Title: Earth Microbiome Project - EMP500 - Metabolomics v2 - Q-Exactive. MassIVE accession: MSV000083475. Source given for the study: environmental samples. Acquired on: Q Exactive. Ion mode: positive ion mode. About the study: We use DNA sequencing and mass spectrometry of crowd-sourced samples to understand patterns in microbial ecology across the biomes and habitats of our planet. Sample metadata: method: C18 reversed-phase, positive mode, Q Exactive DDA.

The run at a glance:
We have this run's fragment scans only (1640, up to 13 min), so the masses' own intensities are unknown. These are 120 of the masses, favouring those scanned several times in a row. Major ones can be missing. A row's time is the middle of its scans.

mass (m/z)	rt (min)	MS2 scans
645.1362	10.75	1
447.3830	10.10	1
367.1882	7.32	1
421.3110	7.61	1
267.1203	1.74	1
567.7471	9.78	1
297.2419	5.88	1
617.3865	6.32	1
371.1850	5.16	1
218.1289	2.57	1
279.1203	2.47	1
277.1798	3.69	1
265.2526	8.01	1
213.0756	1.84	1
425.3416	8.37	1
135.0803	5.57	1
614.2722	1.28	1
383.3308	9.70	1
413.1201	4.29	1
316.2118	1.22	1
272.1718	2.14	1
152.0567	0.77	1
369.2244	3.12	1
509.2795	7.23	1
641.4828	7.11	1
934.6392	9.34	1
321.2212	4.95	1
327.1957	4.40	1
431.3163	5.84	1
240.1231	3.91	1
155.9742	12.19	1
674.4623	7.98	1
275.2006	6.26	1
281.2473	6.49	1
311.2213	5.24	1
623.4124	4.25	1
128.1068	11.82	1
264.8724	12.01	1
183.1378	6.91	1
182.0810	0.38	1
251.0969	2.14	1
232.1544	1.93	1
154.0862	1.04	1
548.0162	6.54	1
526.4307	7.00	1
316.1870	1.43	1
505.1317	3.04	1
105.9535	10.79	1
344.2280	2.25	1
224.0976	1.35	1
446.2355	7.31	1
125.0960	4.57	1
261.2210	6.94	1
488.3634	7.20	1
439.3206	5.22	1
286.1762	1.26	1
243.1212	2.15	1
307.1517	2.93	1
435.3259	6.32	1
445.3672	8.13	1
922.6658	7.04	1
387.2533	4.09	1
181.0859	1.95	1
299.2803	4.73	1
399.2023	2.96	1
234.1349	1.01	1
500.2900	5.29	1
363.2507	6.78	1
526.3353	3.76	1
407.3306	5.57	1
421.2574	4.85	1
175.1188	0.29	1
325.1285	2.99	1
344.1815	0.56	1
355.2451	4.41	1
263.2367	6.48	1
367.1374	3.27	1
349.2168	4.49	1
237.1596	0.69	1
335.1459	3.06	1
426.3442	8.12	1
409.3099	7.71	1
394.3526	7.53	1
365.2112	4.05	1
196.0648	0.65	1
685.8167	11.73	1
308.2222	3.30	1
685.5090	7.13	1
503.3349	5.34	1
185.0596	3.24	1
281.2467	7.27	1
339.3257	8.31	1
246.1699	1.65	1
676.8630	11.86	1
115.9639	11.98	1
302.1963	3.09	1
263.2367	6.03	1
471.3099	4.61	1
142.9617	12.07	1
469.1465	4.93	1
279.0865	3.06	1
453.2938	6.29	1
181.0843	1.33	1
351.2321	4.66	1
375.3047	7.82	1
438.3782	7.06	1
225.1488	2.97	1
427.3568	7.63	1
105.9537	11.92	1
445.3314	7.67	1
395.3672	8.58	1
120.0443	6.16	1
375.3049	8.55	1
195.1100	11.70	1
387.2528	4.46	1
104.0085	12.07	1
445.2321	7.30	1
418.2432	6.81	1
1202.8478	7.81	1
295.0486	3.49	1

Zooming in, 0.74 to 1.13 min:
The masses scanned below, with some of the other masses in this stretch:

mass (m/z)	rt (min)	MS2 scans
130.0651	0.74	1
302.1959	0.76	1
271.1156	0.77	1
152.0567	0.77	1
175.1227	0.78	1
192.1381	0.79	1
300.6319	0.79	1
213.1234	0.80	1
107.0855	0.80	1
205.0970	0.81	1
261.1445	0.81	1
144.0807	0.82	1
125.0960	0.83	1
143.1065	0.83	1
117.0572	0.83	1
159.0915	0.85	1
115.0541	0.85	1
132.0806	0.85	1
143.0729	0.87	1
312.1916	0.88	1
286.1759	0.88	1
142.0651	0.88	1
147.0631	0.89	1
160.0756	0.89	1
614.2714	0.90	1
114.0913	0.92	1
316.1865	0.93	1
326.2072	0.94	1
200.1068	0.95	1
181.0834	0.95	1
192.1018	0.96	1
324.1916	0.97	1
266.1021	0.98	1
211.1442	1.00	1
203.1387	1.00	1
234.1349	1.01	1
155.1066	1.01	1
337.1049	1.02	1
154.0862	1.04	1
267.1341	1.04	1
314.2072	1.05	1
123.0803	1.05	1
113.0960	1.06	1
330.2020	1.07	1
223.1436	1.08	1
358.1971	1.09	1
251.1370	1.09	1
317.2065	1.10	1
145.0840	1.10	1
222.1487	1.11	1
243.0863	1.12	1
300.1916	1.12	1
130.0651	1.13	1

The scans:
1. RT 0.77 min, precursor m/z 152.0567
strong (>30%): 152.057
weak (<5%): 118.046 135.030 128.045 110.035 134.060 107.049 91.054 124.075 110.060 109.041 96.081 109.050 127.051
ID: The ion is C5H6N5O+.

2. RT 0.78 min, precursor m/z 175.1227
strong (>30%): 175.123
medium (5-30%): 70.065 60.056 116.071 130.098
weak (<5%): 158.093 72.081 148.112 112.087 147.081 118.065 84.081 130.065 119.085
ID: The ion is C11H15N2+.

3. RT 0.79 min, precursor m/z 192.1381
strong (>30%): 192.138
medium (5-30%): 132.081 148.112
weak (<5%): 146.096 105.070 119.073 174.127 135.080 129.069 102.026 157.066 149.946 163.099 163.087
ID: [M+H]+ of C12H17NO; best candidate, uncertain: 4-ethyl-2-phenylmorpholine, CCN1CCOC(c2ccccc2)C1.
Chance of each structure for C12H17NO [M+H]+:
  4-ethyl-2-phenylmorpholine, CCN1CCOC(c2ccccc2)C1: 0.58
  other: 0.42
Peak formulas, by exact mass:
  105.070 C8H9+ loss of C4H9NO
  119.073 C8H9N+•
  129.069 C10H9+
  132.081 C9H10N+ loss of C3H8O
  135.080 C9H11O+ loss of C3H7N
  146.096 C10H12N+ loss of C2H6O
  148.112 C10H14N+ loss of C2H4O
  174.127 C12H16N+ loss of H2O
  192.138 precursor

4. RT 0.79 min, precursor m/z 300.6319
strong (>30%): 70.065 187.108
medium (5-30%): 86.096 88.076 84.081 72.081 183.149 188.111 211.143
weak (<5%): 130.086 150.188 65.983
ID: Fragments with one fitting formula: 88.076 C4H10NO+, 86.096 C5H12N+, 84.081 C5H10N+, 72.081 C4H10N+, 70.065 C4H8N+.

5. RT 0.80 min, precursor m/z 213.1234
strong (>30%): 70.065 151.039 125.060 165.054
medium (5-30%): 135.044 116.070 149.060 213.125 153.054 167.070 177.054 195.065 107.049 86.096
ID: Tentatively Pro-Pro, O=C(O)C1CCCN1C(=O)C1CCCN1 or a related isomer (C10H16N2O3, [M+H]+). Class: Carboxylic acids and derivatives.
Peak formulas, by exact mass:
  70.065 C4H8N+ loss of C6H9NO3
  86.096 C5H12N+ loss of C5H5NO3
  107.049 C7H7O+ loss of C3H10N2O2
  116.070 C5H10NO2+ loss of C5H7NO
  125.060 C7H9O2+ loss of C3H8N2O
  135.044 C8H7O2+
  149.060 C9H9O2+
  153.054 C8H9O3+ loss of C2H8N2
  167.070 C9H11O3+ loss of CH6N2
  213.125 precursor

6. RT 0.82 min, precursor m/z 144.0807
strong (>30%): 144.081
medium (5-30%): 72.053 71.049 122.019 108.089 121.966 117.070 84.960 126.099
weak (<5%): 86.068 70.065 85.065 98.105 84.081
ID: Best ion formula, uncertain: C10H10N+. A better scan would help confirm this.

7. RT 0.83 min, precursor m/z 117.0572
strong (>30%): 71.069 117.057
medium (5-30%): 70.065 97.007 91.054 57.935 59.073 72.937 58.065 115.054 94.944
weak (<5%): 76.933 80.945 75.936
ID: Unassigned.

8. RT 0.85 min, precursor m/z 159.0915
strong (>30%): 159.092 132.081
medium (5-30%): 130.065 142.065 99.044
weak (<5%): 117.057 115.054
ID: Ion C10H11N2+, likely [M+H]+ of C10H10N2; structure open.
Chance of each structure for C10H10N2 [M+H]+:
  1,2,3,4-tetrahydropyrrolo[2,3-b]indole, c1ccc2c3c([nH]c2c1)NCC3: 0.15
  other: 0.85
Peak formulas, by exact mass:
  130.065 C9H8N+ loss of CH3N
  132.081 C9H10N+ loss of HCN
  142.065 C10H8N+ loss of NH3
  159.092 precursor

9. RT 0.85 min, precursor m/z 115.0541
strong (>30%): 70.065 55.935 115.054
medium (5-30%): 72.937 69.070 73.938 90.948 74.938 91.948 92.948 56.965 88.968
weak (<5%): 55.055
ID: Likely inorganic or metal-containing ion. A better scan would help confirm this.

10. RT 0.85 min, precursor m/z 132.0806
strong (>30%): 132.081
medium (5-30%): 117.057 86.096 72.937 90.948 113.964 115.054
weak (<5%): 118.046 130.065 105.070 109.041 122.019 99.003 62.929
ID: The ion is C9H10N+. May be an in-source fragment.

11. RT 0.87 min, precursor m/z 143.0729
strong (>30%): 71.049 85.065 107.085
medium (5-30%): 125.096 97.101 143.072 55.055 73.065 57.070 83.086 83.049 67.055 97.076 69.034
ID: No confident match or formula.

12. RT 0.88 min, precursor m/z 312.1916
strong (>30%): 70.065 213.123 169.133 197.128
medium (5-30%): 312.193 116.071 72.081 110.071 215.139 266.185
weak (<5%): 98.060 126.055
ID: C15H25N3O4, seen as [M+H]+. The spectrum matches Val-pro-pro, CC(C)C(N)C(=O)N1CCCC1C(=O)N1CCCC1C(=O)O (MSI level 2). Belongs to Organic Polymers / Polypeptides.
Peak formulas, by exact mass:
  70.065 C4H8N+ pyrrolinium (proline/pyrrolidine immonium)
  72.081 C4H10N+ valine immonium
  116.071 C5H10NO2+ loss of C10H16N2O2
  169.133 C9H17N2O+ loss of C6H9NO3
  197.128 C10H17N2O2+ loss of C5H9NO2
  213.123 C10H17N2O3+ loss of C5H9NO
  312.193 precursor

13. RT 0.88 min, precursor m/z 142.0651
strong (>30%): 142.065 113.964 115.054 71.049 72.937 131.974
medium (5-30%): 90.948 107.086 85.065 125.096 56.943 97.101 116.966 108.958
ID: Elutes with scan 8, and the two masses fit one molecule, C10H10N2, as [M+H]+ there and [M+H-NH3]+ here. So this ion is probably C10H8N+.

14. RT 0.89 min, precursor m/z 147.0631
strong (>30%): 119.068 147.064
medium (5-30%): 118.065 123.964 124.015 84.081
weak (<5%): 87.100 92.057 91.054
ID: The ion is C9H8NO+. The selected precursor is its M+1 isotope peak.

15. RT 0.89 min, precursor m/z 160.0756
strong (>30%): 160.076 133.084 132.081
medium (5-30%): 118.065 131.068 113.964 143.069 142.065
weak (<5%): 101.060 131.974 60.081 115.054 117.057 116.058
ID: [M+H]+ of C10H9NO, probably Indole-3-acetaldehyde, O=CCc1c[nH]c2ccccc12.

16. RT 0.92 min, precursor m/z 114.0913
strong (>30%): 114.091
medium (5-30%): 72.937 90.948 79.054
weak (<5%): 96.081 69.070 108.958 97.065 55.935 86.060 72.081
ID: Ion C6H12NO+, likely [M+H]+ of C6H11NO; structure open.

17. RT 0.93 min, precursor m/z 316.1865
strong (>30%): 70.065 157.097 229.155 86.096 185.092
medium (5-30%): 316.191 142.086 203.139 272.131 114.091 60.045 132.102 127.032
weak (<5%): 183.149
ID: Tentatively Ser-Pro-Ile, CCC(C)C(NC(=O)C1CCCN1C(=O)C(N)CO)C(=O)O or a related isomer (C14H25N3O5, [M+H]+).
Peak formulas, by exact mass:
  60.045 C2H6NO+
  70.065 C4H8N+
  86.096 C5H12N+
  114.091 C6H12NO+
  132.102 C6H14NO2+ loss of C8H12N2O3
  142.086 C7H12NO2+ loss of C7H14N2O3
  157.097 C7H13N2O2+ loss of C7H13NO3
  185.092 C8H13N2O3+ loss of C6H13NO2
  203.139 C9H19N2O3+ loss of C5H7NO2
  229.155 C11H21N2O3+ loss of C3H5NO2

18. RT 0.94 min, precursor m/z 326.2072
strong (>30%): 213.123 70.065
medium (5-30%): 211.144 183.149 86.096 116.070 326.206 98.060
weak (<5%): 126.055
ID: Tentatively Ile-Pro-Pro, CCC(C)C(N)C(=O)N1CCCC1C(=O)N1CCCC1C(=O)O or a related isomer (C16H27N3O4, [M+H]+). Class: Polypeptides.
Peak formulas, by exact mass:
  70.065 C4H8N+
  86.096 C5H12N+
  98.060 C5H8NO+
  116.070 C5H10NO2+
  126.055 C6H8NO2+
  183.149 C10H19N2O+ loss of C6H9NO3
  211.144 C11H19N2O2+ loss of C5H9NO2
  213.123 C10H17N2O3+ loss of C6H11NO
  326.206 precursor

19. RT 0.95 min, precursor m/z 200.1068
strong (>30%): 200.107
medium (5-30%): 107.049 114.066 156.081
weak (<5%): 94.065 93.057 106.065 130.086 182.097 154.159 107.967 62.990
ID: The ion is C13H14NO+. A better scan would help confirm this.
Peak formulas, by exact mass:
  93.057 C6H7N+•
  94.065 C6H8N+ loss of C7H6O
  106.065 C7H8N+ loss of C6H6O
  107.049 C7H7O+ loss of C6H7N
  156.081 C11H10N+ loss of C2H4O
  182.097 C13H12N+ loss of H2O
  200.107 precursor

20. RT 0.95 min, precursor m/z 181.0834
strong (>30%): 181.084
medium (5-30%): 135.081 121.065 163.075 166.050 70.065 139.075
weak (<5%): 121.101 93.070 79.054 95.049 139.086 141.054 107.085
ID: Fragments with one fitting formula: 139.086 C7H11N2O+, 70.065 C4H8N+.

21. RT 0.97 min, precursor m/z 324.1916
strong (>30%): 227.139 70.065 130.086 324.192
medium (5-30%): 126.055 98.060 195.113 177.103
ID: Ion C16H26N3O4+, likely [M+H]+ of C16H25N3O4; structure open.
Peak formulas, by exact mass:
  70.065 C4H8N+
  98.060 C5H8NO+
  126.055 C6H8NO2+ loss of C10H18N2O2
  130.086 C6H12NO2+ loss of C10H14N2O2
  177.103 C10H13N2O+ loss of C6H13NO3
  195.113 C10H15N2O2+ loss of C6H11NO2
  227.139 C11H19N2O3+ loss of C5H7NO
  324.192 precursor

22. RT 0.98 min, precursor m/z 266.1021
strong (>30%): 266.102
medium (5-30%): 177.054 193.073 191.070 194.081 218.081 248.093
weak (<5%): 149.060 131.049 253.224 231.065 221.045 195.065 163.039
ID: Ion C13H16NO5+, likely [M+H]+ of C13H15NO5; structure open.
Peak formulas, by exact mass:
  131.049 C9H7O+ loss of C4H9NO4
  149.060 C9H9O2+ loss of C4H7NO3
  163.039 C9H7O3+ loss of C4H9NO2
  177.054 C10H9O3+ loss of C3H7NO2
  191.070 C11H11O3+ loss of C2H5NO2
  193.073 C10H11NO3+•
  194.081 C10H12NO3+ loss of C3H4O2
  195.065 C10H11O4+ loss of C3H5NO
  218.081 C12H12NO3+ loss of CH4O2
  231.065 C13H11O4+ loss of H2O + NH3
  266.102 precursor

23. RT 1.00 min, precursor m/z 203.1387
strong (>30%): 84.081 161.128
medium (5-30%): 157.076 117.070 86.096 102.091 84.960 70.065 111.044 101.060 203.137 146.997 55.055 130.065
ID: Best ion formula, uncertain: C9H19N2O3+.
Peak formulas, by exact mass:
  55.055 C4H7+ loss of C5H12N2O3
  70.065 C4H8N+ loss of C5H11NO3
  84.081 C5H10N+ loss of C4H9NO3
  86.096 C5H12N+ loss of C4H7NO3
  101.060 C5H9O2+ loss of C4H10N2O
  102.091 C5H12NO+ loss of C4H7NO2
  111.044 C6H7O2+
  161.128 C7H17N2O2+ loss of C2H2O
  203.137 precursor

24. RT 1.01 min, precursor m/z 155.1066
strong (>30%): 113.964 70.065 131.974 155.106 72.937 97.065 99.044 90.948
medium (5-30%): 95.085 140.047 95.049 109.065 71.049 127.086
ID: Losses from the precursor: C2H6O to 109.065, C4H8 to 99.044, C2H4O2 to 95.085. Fragments with one fitting formula: 127.086 C6H11N2O+, 109.065 C7H9O+, 99.044 C5H7O2+, 97.065 C6H9O+, 95.085 C7H11+, 95.049 C6H7O+, 71.049 C4H7O+.

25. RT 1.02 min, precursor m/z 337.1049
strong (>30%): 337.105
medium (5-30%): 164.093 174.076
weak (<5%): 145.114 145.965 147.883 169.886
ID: The ion is C18H18NaO5+. This ion alone may not settle the call.

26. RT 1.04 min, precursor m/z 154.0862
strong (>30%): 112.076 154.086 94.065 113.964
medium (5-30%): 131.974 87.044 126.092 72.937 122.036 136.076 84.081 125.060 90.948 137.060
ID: The ion is C8H12NO2+.
Peak formulas, by exact mass:
  84.081 C5H10N+ loss of C3H2O2
  87.044 C4H7O2+ loss of C4H5N
  94.065 C6H8N+ loss of C2H4O2
  112.076 C6H10NO+ loss of C2H2O
  122.036 C7H6O2+•
  125.060 C7H9O2+ loss of CH3N
  126.092 C7H12NO+ loss of CO
  136.076 C8H10NO+ loss of H2O
  137.060 C8H9O2+ loss of NH3
  154.086 precursor

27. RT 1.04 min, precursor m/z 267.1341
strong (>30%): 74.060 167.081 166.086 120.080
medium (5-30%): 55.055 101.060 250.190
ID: Ion C13H19N2O4+, likely [M+H]+ of C13H18N2O4; structure open. Class: Carboxylic acids and derivatives.
Peak formulas, by exact mass:
  55.055 C4H7+
  74.060 C3H8NO+ loss of C10H11NO3
  101.060 C5H9O2+ loss of C8H10N2O2
  120.080 C8H10N+ loss of C5H9NO4
  166.086 C9H12NO2+ loss of C4H7NO2
  167.081 C8H11N2O2+ loss of C5H8O2

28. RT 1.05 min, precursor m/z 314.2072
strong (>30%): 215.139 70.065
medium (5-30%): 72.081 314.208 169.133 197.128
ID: Ion C15H28N3O4+, likely [M+H]+ of C15H27N3O4; structure open. Class: Carboxylic acids and derivatives.
Chance of each structure for C15H27N3O4 [M+H]+:
  Val-Pro-Val, CC(C)C(N)C(=O)N1CCCC1C(=O)NC(C(=O)O)C(C)C: 0.22
  Pro-Val-Val, CC(C)C(NC(=O)C(NC(=O)C1CCCN1)C(C)C)C(=O)O: 0.08
  Val-Val-Pro, CC(C)C(N)C(=O)NC(C(=O)N1CCCC1C(=O)O)C(C)C: 0.06
  other: 0.64
Peak formulas, by exact mass:
  70.065 C4H8N+
  72.081 C4H10N+
  169.133 C9H17N2O+ loss of C6H11NO3
  197.128 C10H17N2O2+ loss of C5H11NO2
  215.139 C10H19N2O3+ loss of C5H9NO
  314.208 precursor

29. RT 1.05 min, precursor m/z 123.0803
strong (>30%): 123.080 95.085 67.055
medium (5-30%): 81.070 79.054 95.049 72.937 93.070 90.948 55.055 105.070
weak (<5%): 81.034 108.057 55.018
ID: The ion is C8H11O+.
Peak formulas, by exact mass:
  55.018 C3H3O+ loss of C5H8
  55.055 C4H7+ loss of C4H4O
  67.055 C5H7+ loss of C3H4O
  79.054 C6H7+ loss of C2H4O
  81.034 C5H5O+ loss of C3H6
  81.070 C6H9+ loss of C2H2O
  93.070 C7H9+ loss of CH2O
  95.049 C6H7O+ loss of C2H4
  95.085 C7H11+ loss of CO
  105.070 C8H9+ loss of H2O
  123.080 precursor

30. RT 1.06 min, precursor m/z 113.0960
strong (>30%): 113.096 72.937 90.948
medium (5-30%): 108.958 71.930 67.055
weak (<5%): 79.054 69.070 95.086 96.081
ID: Best ion formula, uncertain: C7H13O+. Much of the strong signal is not assigned to this ion.

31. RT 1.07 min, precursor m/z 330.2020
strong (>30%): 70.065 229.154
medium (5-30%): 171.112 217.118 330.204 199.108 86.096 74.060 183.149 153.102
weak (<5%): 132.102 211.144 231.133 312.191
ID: Ion C15H28N3O5+, likely [M+H]+ of C15H27N3O5; structure open. Class: Carboxylic acids and derivatives.
Chance of each structure for C15H27N3O5 [M+H]+:
  Thr-Pro-Ile, CCC(C)C(NC(=O)C1CCCN1C(=O)C(N)C(C)O)C(=O)O: 0.27
  Thr-Pro-Leu, CC(C)CC(NC(=O)C1CCCN1C(=O)C(N)C(C)O)C(=O)O: 0.15
  other: 0.58
Peak formulas, by exact mass:
  70.065 C4H8N+
  74.060 C3H8NO+
  86.096 C5H12N+
  132.102 C6H14NO2+ loss of C9H14N2O3
  153.102 C8H13N2O+ loss of C7H15NO4
  171.112 C8H15N2O2+ loss of C7H13NO3
  183.149 C10H19N2O+ loss of C5H9NO4
  199.108 C9H15N2O3+ loss of C6H13NO2
  211.144 C11H19N2O2+ loss of C4H9NO3
  217.118 C9H17N2O4+ loss of C6H11NO
  229.154 C11H21N2O3+ loss of C4H7NO2
  330.204 precursor

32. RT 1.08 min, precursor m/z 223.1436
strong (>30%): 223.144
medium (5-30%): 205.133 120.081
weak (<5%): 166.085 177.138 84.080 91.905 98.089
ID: The ion is C12H19N2O2+.
Peak formulas, by exact mass:
  84.080 C5H10N+ loss of C7H9NO2
  120.081 C8H10N+ loss of C4H9NO2
  166.085 C9H12NO2+ loss of C3H7N
  177.138 C11H17N2+ loss of CH2O2
  205.133 C12H17N2O+ loss of H2O
  223.144 precursor

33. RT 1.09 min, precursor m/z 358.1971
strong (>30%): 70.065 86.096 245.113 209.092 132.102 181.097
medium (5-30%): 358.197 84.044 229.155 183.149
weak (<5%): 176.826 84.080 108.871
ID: Ion C16H28N3O6+, likely [M+H]+ of C16H27N3O6; structure open.
Chance of each structure for C16H27N3O6 [M+H]+:
  Glu-Pro-Ile, CCC(C)C(NC(=O)C1CCCN1C(=O)C(N)CCC(=O)O)C(=O)O: 0.15
  Glu-Pro-Leu, CC(C)CC(NC(=O)C1CCCN1C(=O)C(N)CCC(=O)O)C(=O)O: 0.08
  Glu-Ile-Pro, CCC(C)C(NC(=O)C(N)CCC(=O)O)C(=O)N1CCCC1C(=O)O: 0.06
  other: 0.71
Peak formulas, by exact mass:
  70.065 C4H8N+
  84.044 C4H6NO+
  86.096 C5H12N+
  132.102 C6H14NO2+
  181.097 C9H13N2O2+ loss of C7H15NO4
  183.149 C10H19N2O+ loss of C6H9NO5
  209.092 C10H13N2O3+ loss of C6H15NO3
  229.155 C11H21N2O3+ loss of C5H7NO3
  245.113 C10H17N2O5+ loss of C6H11NO
  358.197 precursor

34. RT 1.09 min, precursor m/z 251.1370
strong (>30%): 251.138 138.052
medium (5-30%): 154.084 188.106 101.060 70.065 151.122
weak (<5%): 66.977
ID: Fragments with one fitting formula: 101.060 C5H9O2+, 70.065 C4H8N+.

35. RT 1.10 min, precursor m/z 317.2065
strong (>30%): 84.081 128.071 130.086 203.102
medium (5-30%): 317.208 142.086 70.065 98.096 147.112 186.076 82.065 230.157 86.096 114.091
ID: Ion C15H29N2O5+, likely [M+H]+ of C15H28N2O5; structure open. Class: Carboxylic acids and derivatives.
Peak formulas, by exact mass:
  70.065 C4H8N+
  82.065 C5H8N+
  84.081 C5H10N+
  86.096 C5H12N+
  98.096 C6H12N+
  114.091 C6H12NO+
  128.071 C6H10NO2+ loss of C9H19NO3
  130.086 C6H12NO2+ loss of C9H17NO3
  142.086 C7H12NO2+ loss of C8H17NO3
  147.112 C6H15N2O2+ loss of C9H14O3
  186.076 C8H12NO4+ loss of C7H17NO
  203.102 C8H15N2O4+ loss of C7H14O
  317.208 precursor

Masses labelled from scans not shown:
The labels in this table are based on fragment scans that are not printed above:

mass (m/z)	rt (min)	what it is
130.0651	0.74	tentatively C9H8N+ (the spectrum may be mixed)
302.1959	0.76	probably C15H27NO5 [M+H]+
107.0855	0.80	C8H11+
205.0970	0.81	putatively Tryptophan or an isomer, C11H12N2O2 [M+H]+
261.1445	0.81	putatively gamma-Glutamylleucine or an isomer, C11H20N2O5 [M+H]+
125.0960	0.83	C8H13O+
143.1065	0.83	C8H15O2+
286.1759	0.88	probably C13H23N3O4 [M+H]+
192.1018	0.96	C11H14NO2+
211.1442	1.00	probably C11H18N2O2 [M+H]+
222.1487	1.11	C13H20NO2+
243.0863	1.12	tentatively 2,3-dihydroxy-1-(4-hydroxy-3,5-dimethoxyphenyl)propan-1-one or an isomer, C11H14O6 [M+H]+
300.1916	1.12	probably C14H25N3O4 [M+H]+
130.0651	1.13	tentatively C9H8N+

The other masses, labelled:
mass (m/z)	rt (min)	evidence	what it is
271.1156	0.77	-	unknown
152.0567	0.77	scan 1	probably C5H6N5O+
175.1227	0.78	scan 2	probably C11H15N2+
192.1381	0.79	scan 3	tentatively 4-ethyl-2-phenylmorpholine, C12H17NO [M+H]+
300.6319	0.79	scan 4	unknown
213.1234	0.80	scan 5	tentatively Pro-Pro or an isomer, C10H16N2O3 [M+H]+
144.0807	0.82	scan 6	tentatively C10H10N+
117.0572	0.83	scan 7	unknown
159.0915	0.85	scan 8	probably C10H10N2 [M+H]+
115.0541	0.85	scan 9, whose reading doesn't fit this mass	unknown
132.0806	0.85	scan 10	probably C9H10N+
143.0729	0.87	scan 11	unknown
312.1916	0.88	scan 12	putatively Val-pro-pro, C15H25N3O4 [M+H]+
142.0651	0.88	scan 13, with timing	probably [M+H-H2O]+ of the molecule that gives 160.0756 (likely Indole-3-acetaldehyde)
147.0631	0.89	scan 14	perhaps an isotope peak of C9H8NO+
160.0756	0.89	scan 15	likely Indole-3-acetaldehyde, C10H9NO [M+H]+
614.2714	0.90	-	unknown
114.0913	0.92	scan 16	probably C6H11NO [M+H]+
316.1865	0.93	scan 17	tentatively Ser-Pro-Ile or an isomer, C14H25N3O5 [M+H]+
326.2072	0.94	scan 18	tentatively Ile-Pro-Pro or an isomer, C16H27N3O4 [M+H]+
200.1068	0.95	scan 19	probably C13H14NO+
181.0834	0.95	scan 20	unknown
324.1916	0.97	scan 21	probably C16H25N3O4 [M+H]+
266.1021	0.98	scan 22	probably C13H15NO5 [M+H]+
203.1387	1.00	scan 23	tentatively C9H19N2O3+
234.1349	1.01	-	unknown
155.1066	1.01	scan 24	unknown
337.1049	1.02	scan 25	probably C18H18NaO5+
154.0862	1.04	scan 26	C8H12NO2+
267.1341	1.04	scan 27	probably C13H18N2O4 [M+H]+
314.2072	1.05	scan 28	probably C15H27N3O4 [M+H]+
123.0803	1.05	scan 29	C8H11O+
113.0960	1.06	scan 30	tentatively C7H13O+ (the spectrum may be mixed)
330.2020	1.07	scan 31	probably C15H27N3O5 [M+H]+
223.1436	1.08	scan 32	C12H19N2O2+
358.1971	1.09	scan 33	probably C16H27N3O6 [M+H]+
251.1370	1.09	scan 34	unknown
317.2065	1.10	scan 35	probably C15H28N2O5 [M+H]+
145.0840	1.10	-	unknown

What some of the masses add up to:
- At 0.89 min, 2 masses probably come from one molecule, likely Indole-3-acetaldehyde (C10H9NO): 160.0756 [M+H]+ and 142.0651 [M+H-H2O]+.